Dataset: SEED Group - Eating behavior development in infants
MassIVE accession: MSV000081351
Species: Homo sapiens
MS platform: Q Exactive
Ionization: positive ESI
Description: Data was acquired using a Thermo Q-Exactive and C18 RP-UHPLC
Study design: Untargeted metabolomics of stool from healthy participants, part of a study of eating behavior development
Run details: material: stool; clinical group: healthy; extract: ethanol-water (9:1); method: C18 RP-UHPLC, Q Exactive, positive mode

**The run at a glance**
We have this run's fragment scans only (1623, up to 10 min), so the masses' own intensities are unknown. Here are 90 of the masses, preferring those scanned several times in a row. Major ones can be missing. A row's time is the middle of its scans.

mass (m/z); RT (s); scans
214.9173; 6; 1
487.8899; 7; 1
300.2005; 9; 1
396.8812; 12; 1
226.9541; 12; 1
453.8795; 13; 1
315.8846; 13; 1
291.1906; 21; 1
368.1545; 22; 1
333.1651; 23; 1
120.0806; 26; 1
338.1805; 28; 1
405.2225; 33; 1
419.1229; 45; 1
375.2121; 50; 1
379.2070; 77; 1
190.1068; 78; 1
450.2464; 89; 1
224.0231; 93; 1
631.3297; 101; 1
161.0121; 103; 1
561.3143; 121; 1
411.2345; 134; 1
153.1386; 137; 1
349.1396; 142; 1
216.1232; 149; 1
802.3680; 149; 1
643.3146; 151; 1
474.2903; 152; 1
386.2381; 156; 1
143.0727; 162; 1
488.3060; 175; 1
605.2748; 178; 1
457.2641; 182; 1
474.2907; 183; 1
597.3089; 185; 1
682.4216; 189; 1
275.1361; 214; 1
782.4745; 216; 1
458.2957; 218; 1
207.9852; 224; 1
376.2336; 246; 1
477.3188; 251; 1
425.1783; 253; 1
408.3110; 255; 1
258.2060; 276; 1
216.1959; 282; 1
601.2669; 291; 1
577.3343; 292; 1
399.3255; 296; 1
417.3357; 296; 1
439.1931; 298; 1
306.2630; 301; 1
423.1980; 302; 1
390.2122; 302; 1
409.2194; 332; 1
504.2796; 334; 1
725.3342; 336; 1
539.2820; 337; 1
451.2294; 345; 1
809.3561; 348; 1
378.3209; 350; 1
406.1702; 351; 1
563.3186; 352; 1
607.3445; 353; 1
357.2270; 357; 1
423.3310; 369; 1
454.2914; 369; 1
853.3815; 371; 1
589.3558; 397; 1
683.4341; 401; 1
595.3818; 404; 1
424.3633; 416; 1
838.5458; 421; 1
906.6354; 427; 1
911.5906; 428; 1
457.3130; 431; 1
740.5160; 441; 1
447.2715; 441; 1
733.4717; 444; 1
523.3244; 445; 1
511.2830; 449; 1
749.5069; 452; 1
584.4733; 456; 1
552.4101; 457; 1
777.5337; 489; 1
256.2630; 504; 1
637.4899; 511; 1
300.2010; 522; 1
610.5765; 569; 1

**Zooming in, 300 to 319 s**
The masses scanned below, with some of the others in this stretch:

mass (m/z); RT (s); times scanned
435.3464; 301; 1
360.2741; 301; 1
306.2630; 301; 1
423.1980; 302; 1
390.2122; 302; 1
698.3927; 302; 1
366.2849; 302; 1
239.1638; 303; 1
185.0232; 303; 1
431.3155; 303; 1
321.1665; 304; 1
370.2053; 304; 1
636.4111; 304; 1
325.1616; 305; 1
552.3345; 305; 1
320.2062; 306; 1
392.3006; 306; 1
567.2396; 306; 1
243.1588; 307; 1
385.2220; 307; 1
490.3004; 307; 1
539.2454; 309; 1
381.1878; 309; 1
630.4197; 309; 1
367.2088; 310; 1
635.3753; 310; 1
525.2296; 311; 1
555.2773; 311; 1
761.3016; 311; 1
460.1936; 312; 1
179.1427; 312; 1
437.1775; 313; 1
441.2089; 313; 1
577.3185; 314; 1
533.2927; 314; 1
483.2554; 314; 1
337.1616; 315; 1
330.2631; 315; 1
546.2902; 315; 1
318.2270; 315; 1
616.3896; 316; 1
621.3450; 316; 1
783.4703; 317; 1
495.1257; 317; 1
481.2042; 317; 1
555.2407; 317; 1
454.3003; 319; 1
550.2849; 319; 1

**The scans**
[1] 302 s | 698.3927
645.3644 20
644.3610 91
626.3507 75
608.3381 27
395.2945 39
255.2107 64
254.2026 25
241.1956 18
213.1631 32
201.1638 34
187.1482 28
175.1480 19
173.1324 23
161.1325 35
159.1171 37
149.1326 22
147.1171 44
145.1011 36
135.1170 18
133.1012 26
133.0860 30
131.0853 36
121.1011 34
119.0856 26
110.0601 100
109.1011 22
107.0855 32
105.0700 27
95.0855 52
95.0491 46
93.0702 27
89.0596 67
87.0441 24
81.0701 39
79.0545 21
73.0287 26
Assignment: Precursor loses 3 H2O to 644.3610. Small ions: 173.1324 C13H17+, 161.1325 C12H17+, 159.1171 C12H15+, 149.1326 C11H17+, 147.1171 C11H15+, 145.1011 C11H13+, 135.1170 C10H15+, 131.0853 C10H11+, 121.1011 C9H13+, 119.0856 C9H11+, 110.0601 C6H8NO+, 109.1011 C8H13+, 107.0855 C8H11+, 105.0700 C8H9+, 95.0855 C7H11+, 95.0491 C6H7O+, 93.0702 C7H9+, 89.0596 C4H9O2+, 87.0441 C4H7O2+, 81.0701 C6H9+, 79.0545 C6H7+, 73.0287 C3H5O2+.

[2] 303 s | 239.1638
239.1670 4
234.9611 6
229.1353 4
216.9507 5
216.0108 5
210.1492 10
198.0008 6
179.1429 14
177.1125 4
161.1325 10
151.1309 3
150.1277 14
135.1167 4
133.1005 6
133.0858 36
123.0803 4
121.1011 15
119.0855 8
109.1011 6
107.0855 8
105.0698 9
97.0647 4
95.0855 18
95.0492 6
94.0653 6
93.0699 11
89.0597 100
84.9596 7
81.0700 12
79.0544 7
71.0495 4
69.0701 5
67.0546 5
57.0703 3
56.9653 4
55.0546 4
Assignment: C14H23O3+; most likely C14H22O3 as [M+H]+. No structure assigned.
Assigned peaks:
- m/z 67.0546 C5H7+
- m/z 69.0701 C5H9+
- m/z 71.0495 C4H7O+
- m/z 79.0544 C6H7+
- m/z 81.0700 C6H9+
- m/z 93.0699 C7H9+
- m/z 95.0492 C6H7O+
- m/z 95.0855 C7H11+
- m/z 97.0647 C6H9O+
- m/z 105.0698 C8H9+
- m/z 107.0855 C8H11+
- m/z 109.1011 C8H13+
- m/z 119.0855 C9H11+
- m/z 121.1011 C9H13+
- m/z 123.0803 C8H11O+
- m/z 135.1167 C10H15+
- m/z 161.1325 C12H17+ (C2H6O3 lost)
- m/z 179.1429 C12H19O+ (C2H4O2 lost)

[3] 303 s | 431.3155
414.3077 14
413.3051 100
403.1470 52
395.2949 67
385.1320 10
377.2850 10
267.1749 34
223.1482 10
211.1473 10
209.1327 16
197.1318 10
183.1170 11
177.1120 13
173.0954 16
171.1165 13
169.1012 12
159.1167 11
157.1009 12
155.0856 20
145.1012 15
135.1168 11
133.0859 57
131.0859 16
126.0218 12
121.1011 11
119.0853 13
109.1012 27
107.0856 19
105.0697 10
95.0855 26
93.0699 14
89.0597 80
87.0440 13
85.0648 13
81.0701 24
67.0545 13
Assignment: Ion formula C27H43O4+; adduct and structure open.
Assigned peaks:
- m/z 67.0545 C5H7+
- m/z 81.0701 C6H9+
- m/z 85.0648 C5H9O+
- m/z 87.0440 C4H7O2+
- m/z 93.0699 C7H9+
- m/z 95.0855 C7H11+
- m/z 105.0697 C8H9+
- m/z 107.0856 C8H11+
- m/z 109.1012 C8H13+
- m/z 119.0853 C9H11+
- m/z 121.1011 C9H13+
- m/z 131.0859 C10H11+
- m/z 135.1168 C10H15+
- m/z 145.1012 C11H13+
- m/z 155.0856 C12H11+
- m/z 157.1009 C12H13+
- m/z 159.1167 C12H15+
- m/z 169.1012 C13H13+
- m/z 171.1165 C13H15+
- m/z 173.0954 C12H13O+
- m/z 183.1170 C14H15+
- m/z 197.1318 C15H17+
- m/z 209.1327 C16H17+
- m/z 211.1473 C16H19+
- m/z 223.1482 C17H19+
- m/z 377.2850 C27H37O+ (3 H2O lost)
- m/z 395.2949 C27H39O2+ (2 H2O lost)
- m/z 413.3051 C27H41O3+ (H2O lost)

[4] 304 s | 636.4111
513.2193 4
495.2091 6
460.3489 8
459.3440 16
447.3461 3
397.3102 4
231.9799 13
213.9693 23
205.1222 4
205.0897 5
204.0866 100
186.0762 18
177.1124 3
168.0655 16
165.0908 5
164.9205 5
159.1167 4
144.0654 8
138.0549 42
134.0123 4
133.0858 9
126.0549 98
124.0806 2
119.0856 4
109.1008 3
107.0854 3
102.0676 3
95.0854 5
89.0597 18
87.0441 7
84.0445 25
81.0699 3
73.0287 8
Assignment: Small ions: 168.0655 C8H10NO3+, 144.0654 C6H10NO3+, 138.0549 C7H8NO2+, 126.0549 C6H8NO2+, 89.0597 C4H9O2+, 87.0441 C4H7O2+, 84.0445 C4H6NO+, 73.0287 C3H5O2+.

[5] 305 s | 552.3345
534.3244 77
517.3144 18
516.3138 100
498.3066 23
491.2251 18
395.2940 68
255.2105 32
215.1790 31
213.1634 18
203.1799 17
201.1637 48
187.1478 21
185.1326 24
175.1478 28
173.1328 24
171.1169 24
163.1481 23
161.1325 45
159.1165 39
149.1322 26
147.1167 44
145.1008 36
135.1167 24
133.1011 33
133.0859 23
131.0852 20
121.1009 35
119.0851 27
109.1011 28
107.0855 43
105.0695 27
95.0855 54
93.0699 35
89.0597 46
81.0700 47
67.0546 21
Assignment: Ion formula C30H50NO6S+; adduct and structure open. Class: Steroids and steroid derivatives.
Assigned peaks:
- m/z 67.0546 C5H7+
- m/z 81.0700 C6H9+
- m/z 93.0699 C7H9+
- m/z 95.0855 C7H11+
- m/z 105.0695 C8H9+
- m/z 107.0855 C8H11+
- m/z 109.1011 C8H13+
- m/z 119.0851 C9H11+
- m/z 121.1009 C9H13+
- m/z 131.0852 C10H11+
- m/z 135.1167 C10H15+
- m/z 145.1008 C11H13+
- m/z 147.1167 C11H15+
- m/z 149.1322 C11H17+
- m/z 159.1165 C12H15+
- m/z 161.1325 C12H17+
- m/z 163.1481 C12H19+
- m/z 171.1169 C13H15+
- m/z 173.1328 C13H17+
- m/z 175.1478 C13H19+
- m/z 185.1326 C14H17+
- m/z 187.1478 C14H19+
- m/z 201.1637 C15H21+
- m/z 203.1799 C15H23+
- m/z 213.1634 C16H21+
- m/z 215.1790 C16H23+
- m/z 255.2105 C19H27+
- m/z 395.2940 C27H39O2+
- m/z 516.3138 C30H46NO4S+ (2 H2O lost)
- m/z 534.3244 C30H48NO5S+ (H2O lost)

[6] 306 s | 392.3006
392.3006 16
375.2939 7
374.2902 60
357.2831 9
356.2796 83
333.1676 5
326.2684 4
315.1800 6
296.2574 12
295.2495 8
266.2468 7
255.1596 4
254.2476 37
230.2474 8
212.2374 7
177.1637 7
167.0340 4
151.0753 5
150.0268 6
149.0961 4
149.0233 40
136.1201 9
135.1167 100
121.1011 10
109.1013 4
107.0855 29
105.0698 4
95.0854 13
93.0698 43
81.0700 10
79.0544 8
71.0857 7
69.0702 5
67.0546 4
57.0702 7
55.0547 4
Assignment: C20H42NO6+; most likely C20H41NO6 as [M+H]+. No structure assigned.
Assigned peaks:
- m/z 55.0547 C4H7+
- m/z 57.0702 C4H9+
- m/z 67.0546 C5H7+
- m/z 69.0702 C5H9+
- m/z 71.0857 C5H11+
- m/z 79.0544 C6H7+
- m/z 81.0700 C6H9+
- m/z 93.0698 C7H9+
- m/z 95.0854 C7H11+
- m/z 107.0855 C8H11+
- m/z 109.1013 C8H13+
- m/z 121.1011 C9H13+
- m/z 135.1167 C10H15+
- m/z 151.0753 C9H11O2+
- m/z 177.1637 C13H21+
- m/z 212.2374 C14H30N+
- m/z 230.2474 C14H32NO+
- m/z 254.2476 C16H32NO+
- m/z 266.2468 C17H32NO+
- m/z 296.2574 C18H34NO2+
- m/z 326.2684 C19H36NO3+
- m/z 356.2796 C20H38NO4+ (2 H2O lost)
- m/z 374.2902 C20H40NO5+ (H2O lost)
- m/z 392.3006 C20H42NO6+ precursor

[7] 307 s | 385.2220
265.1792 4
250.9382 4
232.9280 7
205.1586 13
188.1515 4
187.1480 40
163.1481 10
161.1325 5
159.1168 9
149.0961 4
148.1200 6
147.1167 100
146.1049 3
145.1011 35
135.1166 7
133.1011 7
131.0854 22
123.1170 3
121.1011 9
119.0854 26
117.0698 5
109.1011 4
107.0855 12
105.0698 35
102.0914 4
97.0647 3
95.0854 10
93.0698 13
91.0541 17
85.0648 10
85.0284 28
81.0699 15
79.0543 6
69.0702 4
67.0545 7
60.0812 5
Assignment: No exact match. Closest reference: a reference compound, CC(=O)CCC1=C(C)C(OC2OC(CO)C(O)C(O)C2O)C(O)CC1(C)C ([M+H-H2O]+ 371.2064), shifted by +14.0157 (+CH2). (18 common, 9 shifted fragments) That gives C20H33O7+. The scaffold is a hypothesis.
Assigned peaks:
- m/z 79.0543 C6H7+
- m/z 81.0699 C6H9+
- m/z 85.0284 C4H5O2+
- m/z 91.0541 C7H7+
- m/z 93.0698 C7H9+
- m/z 95.0854 C7H11+
- m/z 97.0647 C6H9O+
- m/z 105.0698 C8H9+
- m/z 107.0855 C8H11+
- m/z 109.1011 C8H13+
- m/z 117.0698 C9H9+
- m/z 119.0854 C9H11+
- m/z 121.1011 C9H13+
- m/z 123.1170 C9H15+
- m/z 131.0854 C10H11+
- m/z 135.1166 C10H15+
- m/z 145.1011 C11H13+
- m/z 147.1167 C11H15+
- m/z 149.0961 C10H13O+
- m/z 159.1168 C12H15+
- m/z 161.1325 C12H17+
- m/z 163.1481 C12H19+
- m/z 187.1480 C14H19+
- m/z 205.1586 C14H21O+

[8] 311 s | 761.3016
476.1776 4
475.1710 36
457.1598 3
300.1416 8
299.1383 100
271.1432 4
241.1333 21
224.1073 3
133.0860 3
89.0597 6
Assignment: C39H45N4O12+; most likely C39H44N4O12 as [M+H]+. No structure assigned. Class: Tetrapyrroles and derivatives.
Assigned peaks:
- m/z 89.0597 C4H9O2+
- m/z 241.1333 C15H17N2O+
- m/z 299.1383 C17H19N2O3+
- m/z 475.1710 C23H27N2O9+
- m/z 476.1776 C20H30NO12+
Chance of each structure for C39H44N4O12 [M+H]+:
- Bilirubin glucuronide, C=CC1=C(C)C(=Cc2[nH]c(Cc3[nH]c(C=C4NC(=O)C(C)=C4C=C)c(C)c3CCC(=O)O)c(CCC(=O)OC3OC(C(=O)O)C(O)C(O)C3O)c2C)NC1=O 25%
- mono(glucosyluronic acid)bilirubin, C=CC1=C(C)C(=Cc2[nH]c(Cc3[nH]c(C=C4NC(=O)C(C)=C4C=C)c(C)c3CCC(=O)OC3OC(C(=O)O)C(O)C(O)C3O)c(CCC(=O)O)c2C)NC1=O 21%
- C=CC1=C(C)C(=Cc2[nH]c(Cc3[nH]c(C=C4NC(=O)C(C)=C4C=C)c(C)c3CCC(=O)O)c(CCC(=O)OC3C(O)OC(C(=O)O)C(O)C3O)c2C)NC1=O 6%
- none of these 48%

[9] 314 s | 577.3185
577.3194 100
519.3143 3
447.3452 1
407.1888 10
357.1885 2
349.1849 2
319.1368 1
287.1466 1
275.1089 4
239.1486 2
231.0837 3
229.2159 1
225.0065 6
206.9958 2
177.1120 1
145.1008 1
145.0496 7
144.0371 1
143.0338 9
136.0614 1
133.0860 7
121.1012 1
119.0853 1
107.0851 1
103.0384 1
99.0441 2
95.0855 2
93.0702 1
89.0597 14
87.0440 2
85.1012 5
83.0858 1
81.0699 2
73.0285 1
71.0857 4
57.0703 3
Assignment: Tentative composition C26H50NaO12+.
Assigned peaks:
- m/z 57.0703 C4H9+
- m/z 71.0857 C5H11+
- m/z 73.0285 C3H5O2+
- m/z 81.0699 C6H9+
- m/z 83.0858 C6H11+
- m/z 85.1012 C6H13+
- m/z 87.0440 C4H7O2+
- m/z 89.0597 C4H9O2+
- m/z 93.0702 C7H9+
- m/z 95.0855 C7H11+
- m/z 99.0441 C5H7O2+
- m/z 103.0384 C4H7O3+
- m/z 107.0851 C8H11+
- m/z 119.0853 C9H11+
- m/z 121.1012 C9H13+
- m/z 143.0338 C6H7O4+
- m/z 145.0496 C6H9O4+
- m/z 145.1008 C11H13+
- m/z 177.1120 C8H17O4+
- m/z 229.2159 C14H29O2+
- m/z 231.0837 C8H16NaO6+
- m/z 239.1486 C10H23O6+
- m/z 287.1466 C12H24NaO6+
- m/z 319.1368 C12H24NaO8+
- m/z 349.1849 C16H29O8+
- m/z 357.1885 C16H30NaO7+
- m/z 407.1888 C16H32NaO10+
- m/z 577.3194 C26H50NaO12+ precursor
Chance of each structure for C26H50O12 [M+Na]+:
- CCCCCCCC(=O)OCCOCCOCCOCCOCCOCCOCCOCCOCC(=O)O 33%
- CCCCC(CC)C(=O)OCCOCCOCCOCCOCCOCCOCCOCCOCC(=O)O 19%
- none of these 48%

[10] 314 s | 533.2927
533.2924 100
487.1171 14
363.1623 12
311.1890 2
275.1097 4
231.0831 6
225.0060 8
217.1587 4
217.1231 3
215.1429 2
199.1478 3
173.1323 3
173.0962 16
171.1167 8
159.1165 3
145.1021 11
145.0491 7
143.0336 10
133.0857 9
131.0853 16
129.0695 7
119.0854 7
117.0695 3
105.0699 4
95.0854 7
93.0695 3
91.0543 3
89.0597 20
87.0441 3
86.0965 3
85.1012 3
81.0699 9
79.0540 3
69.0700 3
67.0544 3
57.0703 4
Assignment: Small ions: 173.1323 C13H17+, 171.1167 C13H15+, 159.1165 C12H15+, 131.0853 C10H11+, 129.0695 C10H9+, 119.0854 C9H11+, 117.0695 C9H9+, 105.0699 C8H9+, 95.0854 C7H11+, 93.0695 C7H9+, 91.0543 C7H7+, 89.0597 C4H9O2+, 87.0441 C4H7O2+, 86.0965 C5H12N+, 85.1012 C6H13+, 81.0699 C6H9+, 79.0540 C6H7+, 69.0700 C5H9+, 67.0544 C5H7+, 57.0703 C4H9+.

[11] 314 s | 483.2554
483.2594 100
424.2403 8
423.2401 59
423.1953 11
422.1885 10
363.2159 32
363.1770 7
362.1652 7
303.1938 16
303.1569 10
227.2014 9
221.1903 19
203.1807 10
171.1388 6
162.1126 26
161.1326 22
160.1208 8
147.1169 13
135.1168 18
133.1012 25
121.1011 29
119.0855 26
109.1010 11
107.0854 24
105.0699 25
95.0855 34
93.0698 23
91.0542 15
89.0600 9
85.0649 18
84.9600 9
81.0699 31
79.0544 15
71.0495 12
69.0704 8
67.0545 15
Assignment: Small ions: 162.1126 C7H16NO3+, 161.1326 C12H17+, 147.1169 C11H15+, 135.1168 C10H15+, 121.1011 C9H13+, 119.0855 C9H11+, 109.1010 C8H13+, 107.0854 C8H11+, 105.0699 C8H9+, 95.0855 C7H11+, 93.0698 C7H9+, 91.0542 C7H7+, 89.0600 C4H9O2+, 85.0649 C5H9O+, 81.0699 C6H9+, 79.0544 C6H7+, 71.0495 C4H7O+, 69.0704 C5H9+, 67.0545 C5H7+.

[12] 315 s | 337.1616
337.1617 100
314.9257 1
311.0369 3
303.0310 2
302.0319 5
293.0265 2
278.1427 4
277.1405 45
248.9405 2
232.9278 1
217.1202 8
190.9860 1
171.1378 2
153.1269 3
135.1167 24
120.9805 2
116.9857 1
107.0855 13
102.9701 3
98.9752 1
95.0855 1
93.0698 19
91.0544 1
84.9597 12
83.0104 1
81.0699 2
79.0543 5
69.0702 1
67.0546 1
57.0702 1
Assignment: C16H26NaO6+; most likely C16H26O6 as [M+Na]+. No structure assigned.
Assigned peaks:
- m/z 79.0543 C6H7+
- m/z 81.0699 C6H9+
- m/z 93.0698 C7H9+
- m/z 107.0855 C8H11+
- m/z 135.1167 C10H15+
- m/z 153.1269 C10H17O+
- m/z 217.1202 C12H18NaO2+
- m/z 277.1405 C14H22NaO4+ (C2H4O2 lost)
- m/z 337.1617 C16H26NaO6+ precursor
Chance of each structure for C16H26O6 [M+Na]+:
- CC(=O)OCC(C)C1CC(OC(C)=O)C(C)C1COC(C)=O 24%
- CC(=O)OCC1(C)CCCC(OC(C)=O)C1(C)COC(C)=O 11%
- CC(=O)OC1CC(C)(C(C)C)CC(OC(C)=O)C1OC(C)=O 8%
- CC(=O)OCC(OC(C)=O)C(C)(C)C(C=C(C)C)OC(C)=O 8%
- none of these 49%

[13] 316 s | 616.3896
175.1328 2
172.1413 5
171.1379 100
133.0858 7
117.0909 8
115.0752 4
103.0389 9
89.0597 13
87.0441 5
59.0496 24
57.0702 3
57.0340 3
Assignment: Likely CCCCCCCC(=O)OCCOCCOCCOCCOCCOCCOCCOCCOCCOCC(=O)O (C28H54O13, [M+NH4]+). Class: Carboxylic acids and derivatives.
Assigned peaks:
- m/z 59.0496 C3H7O+
- m/z 87.0441 C4H7O2+
- m/z 89.0597 C4H9O2+
- m/z 103.0389 C4H7O3+
- m/z 117.0909 C6H13O2+
- m/z 171.1379 C10H19O2+
Chance of each structure for C28H54O13 [M+NH4]+:
- CCCCCCCC(=O)OCCOCCOCCOCCOCCOCCOCCOCCOCCOCC(=O)O 74%
- CCCCC(CC)C(=O)OCCOCCOCCOCCOCCOCCOCCOCCOCCOCC(=O)O 4%
- none of these 22%

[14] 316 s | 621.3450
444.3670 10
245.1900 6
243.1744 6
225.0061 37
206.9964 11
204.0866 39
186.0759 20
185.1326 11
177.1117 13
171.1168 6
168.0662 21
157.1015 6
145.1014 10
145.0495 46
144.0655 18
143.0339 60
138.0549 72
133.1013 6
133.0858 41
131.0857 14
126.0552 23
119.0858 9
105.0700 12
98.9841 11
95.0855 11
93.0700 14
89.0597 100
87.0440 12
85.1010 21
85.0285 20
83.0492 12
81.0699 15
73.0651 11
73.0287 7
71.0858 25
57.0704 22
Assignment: Appears at about the same time as scan 13, and together they fit one molecule, C28H54O13, as [M+NH4]+ there and [M+Na]+ here. That would make the ion C28H54NaO13+.
Assigned peaks:
- m/z 57.0704 C4H9+
- m/z 71.0858 C5H11+
- m/z 73.0287 C3H5O2+
- m/z 73.0651 C4H9O+
- m/z 81.0699 C6H9+
- m/z 83.0492 C5H7O+
- m/z 85.0285 C4H5O2+
- m/z 85.1010 C6H13+
- m/z 87.0440 C4H7O2+
- m/z 89.0597 C4H9O2+
- m/z 93.0700 C7H9+
- m/z 95.0855 C7H11+
- m/z 105.0700 C8H9+
- m/z 119.0858 C9H11+
- m/z 131.0857 C10H11+
- m/z 143.0339 C6H7O4+
- m/z 145.0495 C6H9O4+
- m/z 145.1014 C11H13+
- m/z 157.1015 C12H13+
- m/z 171.1168 C13H15+
- m/z 177.1117 C8H17O4+
- m/z 185.1326 C14H17+
- m/z 243.1744 C17H23O+
- m/z 245.1900 C17H25O+
Chance of each structure for C28H54O13 [M+Na]+:
- CCCCCCCC(=O)OCCOCCOCCOCCOCCOCCOCCOCCOCCOCC(=O)O 39%
- CCCCC(CC)C(=O)OCCOCCOCCOCCOCCOCCOCCOCCOCCOCC(=O)O 6%
- none of these 55%

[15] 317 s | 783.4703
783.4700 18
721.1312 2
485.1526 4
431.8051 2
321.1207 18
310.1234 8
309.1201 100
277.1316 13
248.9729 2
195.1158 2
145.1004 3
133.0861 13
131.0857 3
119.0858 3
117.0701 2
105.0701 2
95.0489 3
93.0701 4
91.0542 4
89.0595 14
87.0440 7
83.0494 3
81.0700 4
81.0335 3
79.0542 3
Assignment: Ion formula C36H72NaO16+; adduct and structure open. This ion alone may not settle the call.

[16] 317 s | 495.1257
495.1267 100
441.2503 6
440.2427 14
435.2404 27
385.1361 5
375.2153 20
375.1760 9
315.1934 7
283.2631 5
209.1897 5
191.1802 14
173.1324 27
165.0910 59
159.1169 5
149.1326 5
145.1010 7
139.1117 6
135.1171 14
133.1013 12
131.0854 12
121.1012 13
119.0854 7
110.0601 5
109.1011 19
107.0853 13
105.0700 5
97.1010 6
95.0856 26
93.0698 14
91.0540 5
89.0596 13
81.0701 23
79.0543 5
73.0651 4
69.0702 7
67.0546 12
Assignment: Small ions: 173.1324 C13H17+, 159.1169 C12H15+, 149.1326 C11H17+, 145.1010 C11H13+, 139.1117 C9H15O+, 135.1171 C10H15+, 131.0854 C10H11+, 121.1012 C9H13+, 119.0854 C9H11+, 110.0601 C6H8NO+, 109.1011 C8H13+, 107.0853 C8H11+, 105.0700 C8H9+, 97.1010 C7H13+, 95.0856 C7H11+, 93.0698 C7H9+, 91.0540 C7H7+, 89.0596 C4H9O2+, 81.0701 C6H9+, 79.0543 C6H7+, 73.0651 C4H9O+, 69.0702 C5H9+, 67.0546 C5H7+.

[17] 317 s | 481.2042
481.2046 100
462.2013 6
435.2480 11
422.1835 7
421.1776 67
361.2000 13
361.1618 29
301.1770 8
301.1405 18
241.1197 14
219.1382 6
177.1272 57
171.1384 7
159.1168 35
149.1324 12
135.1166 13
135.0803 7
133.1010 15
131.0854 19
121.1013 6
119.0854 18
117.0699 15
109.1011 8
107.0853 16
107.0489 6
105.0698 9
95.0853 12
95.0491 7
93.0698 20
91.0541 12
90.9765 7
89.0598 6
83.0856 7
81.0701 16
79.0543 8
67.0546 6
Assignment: C22H34NaO10+; most likely C22H34O10 as [M+Na]+. No structure assigned.
Assigned peaks:
- m/z 67.0546 C5H7+
- m/z 79.0543 C6H7+
- m/z 81.0701 C6H9+
- m/z 83.0856 C6H11+
- m/z 89.0598 C4H9O2+
- m/z 91.0541 C7H7+
- m/z 93.0698 C7H9+
- m/z 95.0491 C6H7O+
- m/z 95.0853 C7H11+
- m/z 105.0698 C8H9+
- m/z 107.0489 C7H7O+
- m/z 107.0853 C8H11+
- m/z 109.1011 C8H13+
- m/z 117.0699 C9H9+
- m/z 119.0854 C9H11+
- m/z 121.1013 C9H13+
- m/z 131.0854 C10H11+
- m/z 135.0803 C9H11O+
- m/z 135.1166 C10H15+
- m/z 149.1324 C11H17+
- m/z 159.1168 C12H15+
- m/z 171.1384 C10H19O2+
- m/z 177.1272 C12H17O+
- m/z 219.1382 C14H19O2+
- m/z 241.1197 C14H18NaO2+
- m/z 301.1405 C16H22NaO4+
- m/z 301.1770 C17H26NaO3+
- m/z 361.1618 C18H26NaO6+
- m/z 361.2000 C21H29O5+
- m/z 481.2046 C22H34NaO10+ precursor

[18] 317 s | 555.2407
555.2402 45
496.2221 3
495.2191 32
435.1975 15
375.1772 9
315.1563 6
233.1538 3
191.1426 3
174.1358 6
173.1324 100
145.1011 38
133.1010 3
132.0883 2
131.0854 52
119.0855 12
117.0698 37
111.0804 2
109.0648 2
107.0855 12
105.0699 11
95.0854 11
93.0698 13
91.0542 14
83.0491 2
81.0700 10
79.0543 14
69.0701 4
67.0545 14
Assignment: Tentative composition C25H40NaO12+. This ion alone may not settle the call.
Assigned peaks:
- m/z 67.0545 C5H7+
- m/z 69.0701 C5H9+
- m/z 79.0543 C6H7+
- m/z 81.0700 C6H9+
- m/z 91.0542 C7H7+
- m/z 93.0698 C7H9+
- m/z 95.0854 C7H11+
- m/z 105.0699 C8H9+
- m/z 107.0855 C8H11+
- m/z 117.0698 C9H9+
- m/z 119.0855 C9H11+
- m/z 131.0854 C10H11+
- m/z 145.1011 C11H13+
- m/z 173.1324 C13H17+
- m/z 315.1563 C17H24NaO4+
- m/z 375.1772 C19H28NaO6+
- m/z 435.1975 C21H32NaO8+
- m/z 495.2191 C23H36NaO10+ (C2H4O2 lost)
- m/z 555.2402 C25H40NaO12+ precursor

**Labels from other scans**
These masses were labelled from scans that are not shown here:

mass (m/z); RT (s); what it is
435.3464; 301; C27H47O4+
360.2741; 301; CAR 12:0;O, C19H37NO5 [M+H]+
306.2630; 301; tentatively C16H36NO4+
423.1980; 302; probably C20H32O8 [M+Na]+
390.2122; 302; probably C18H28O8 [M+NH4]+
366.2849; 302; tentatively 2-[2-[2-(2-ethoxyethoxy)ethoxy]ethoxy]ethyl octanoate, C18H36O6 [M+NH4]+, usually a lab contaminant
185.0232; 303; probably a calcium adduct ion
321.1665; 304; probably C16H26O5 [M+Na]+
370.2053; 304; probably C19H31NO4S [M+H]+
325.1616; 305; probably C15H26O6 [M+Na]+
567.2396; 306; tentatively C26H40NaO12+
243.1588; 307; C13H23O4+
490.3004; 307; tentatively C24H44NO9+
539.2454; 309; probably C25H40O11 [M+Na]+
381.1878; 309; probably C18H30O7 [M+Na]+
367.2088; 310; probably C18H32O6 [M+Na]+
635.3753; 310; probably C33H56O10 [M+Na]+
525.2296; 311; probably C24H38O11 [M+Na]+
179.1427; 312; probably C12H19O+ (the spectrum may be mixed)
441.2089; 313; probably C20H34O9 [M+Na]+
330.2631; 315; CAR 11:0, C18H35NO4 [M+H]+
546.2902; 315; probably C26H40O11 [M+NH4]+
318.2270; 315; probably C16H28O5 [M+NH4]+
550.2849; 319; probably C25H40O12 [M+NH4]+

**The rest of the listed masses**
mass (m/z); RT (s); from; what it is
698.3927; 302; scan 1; not assigned
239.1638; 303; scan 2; probably C14H22O3 [M+H]+
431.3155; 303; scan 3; C27H43O4+
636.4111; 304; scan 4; not assigned
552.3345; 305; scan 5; C30H50NO6S+
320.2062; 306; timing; probably [M+NH4]+ of the molecule that gives 325.1616 (C15H26O6)
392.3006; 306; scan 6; probably C20H41NO6 [M+H]+
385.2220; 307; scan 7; C20H33O7+
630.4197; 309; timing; probably [M+NH4]+ of the molecule that gives 635.3753 (C33H56O10)
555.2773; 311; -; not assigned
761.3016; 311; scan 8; probably C39H44N4O12 [M+H]+
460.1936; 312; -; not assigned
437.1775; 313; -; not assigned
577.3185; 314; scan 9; tentatively C26H50NaO12+
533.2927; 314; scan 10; not assigned
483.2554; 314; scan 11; not assigned
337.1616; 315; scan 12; probably C16H26O6 [M+Na]+
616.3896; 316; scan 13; likely CCCCCCCC(=O)OCCOCCOCCOCCOCCOCCOCCOCCOCCOCC(=O)O, C28H54O13 [M+NH4]+, usually a lab contaminant
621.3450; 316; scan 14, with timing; probably [M+Na]+ of the molecule that gives 616.3896 (C28H54O13), usually a lab contaminant
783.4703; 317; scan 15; probably C36H72NaO16+
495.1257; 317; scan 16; not assigned
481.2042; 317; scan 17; probably C22H34O10 [M+Na]+
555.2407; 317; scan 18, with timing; probably [M+Na]+ of the molecule that gives 550.2849 (C25H40O12)
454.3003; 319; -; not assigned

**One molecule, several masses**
- At 305 s, 2 masses probably come from one molecule, C15H26O6: 325.1616 [M+Na]+ and 320.2062 [M+NH4]+.
- At 310 s, 2 masses probably come from one molecule, C33H56O10: 635.3753 [M+Na]+ and 630.4197 [M+NH4]+.
- At 316 s, 2 masses probably come from one molecule, likely CCCCCCCC(=O)OCCOCCOCCOCCOCCOCCOCCOCCOCCOCC(=O)O (C28H54O13), usually a lab contaminant: 616.3896 [M+NH4]+ and 621.3450 [M+Na]+.
- At 319 s, 2 masses probably come from one molecule, C25H40O12: 550.2849 [M+NH4]+ and 555.2407 [M+Na]+.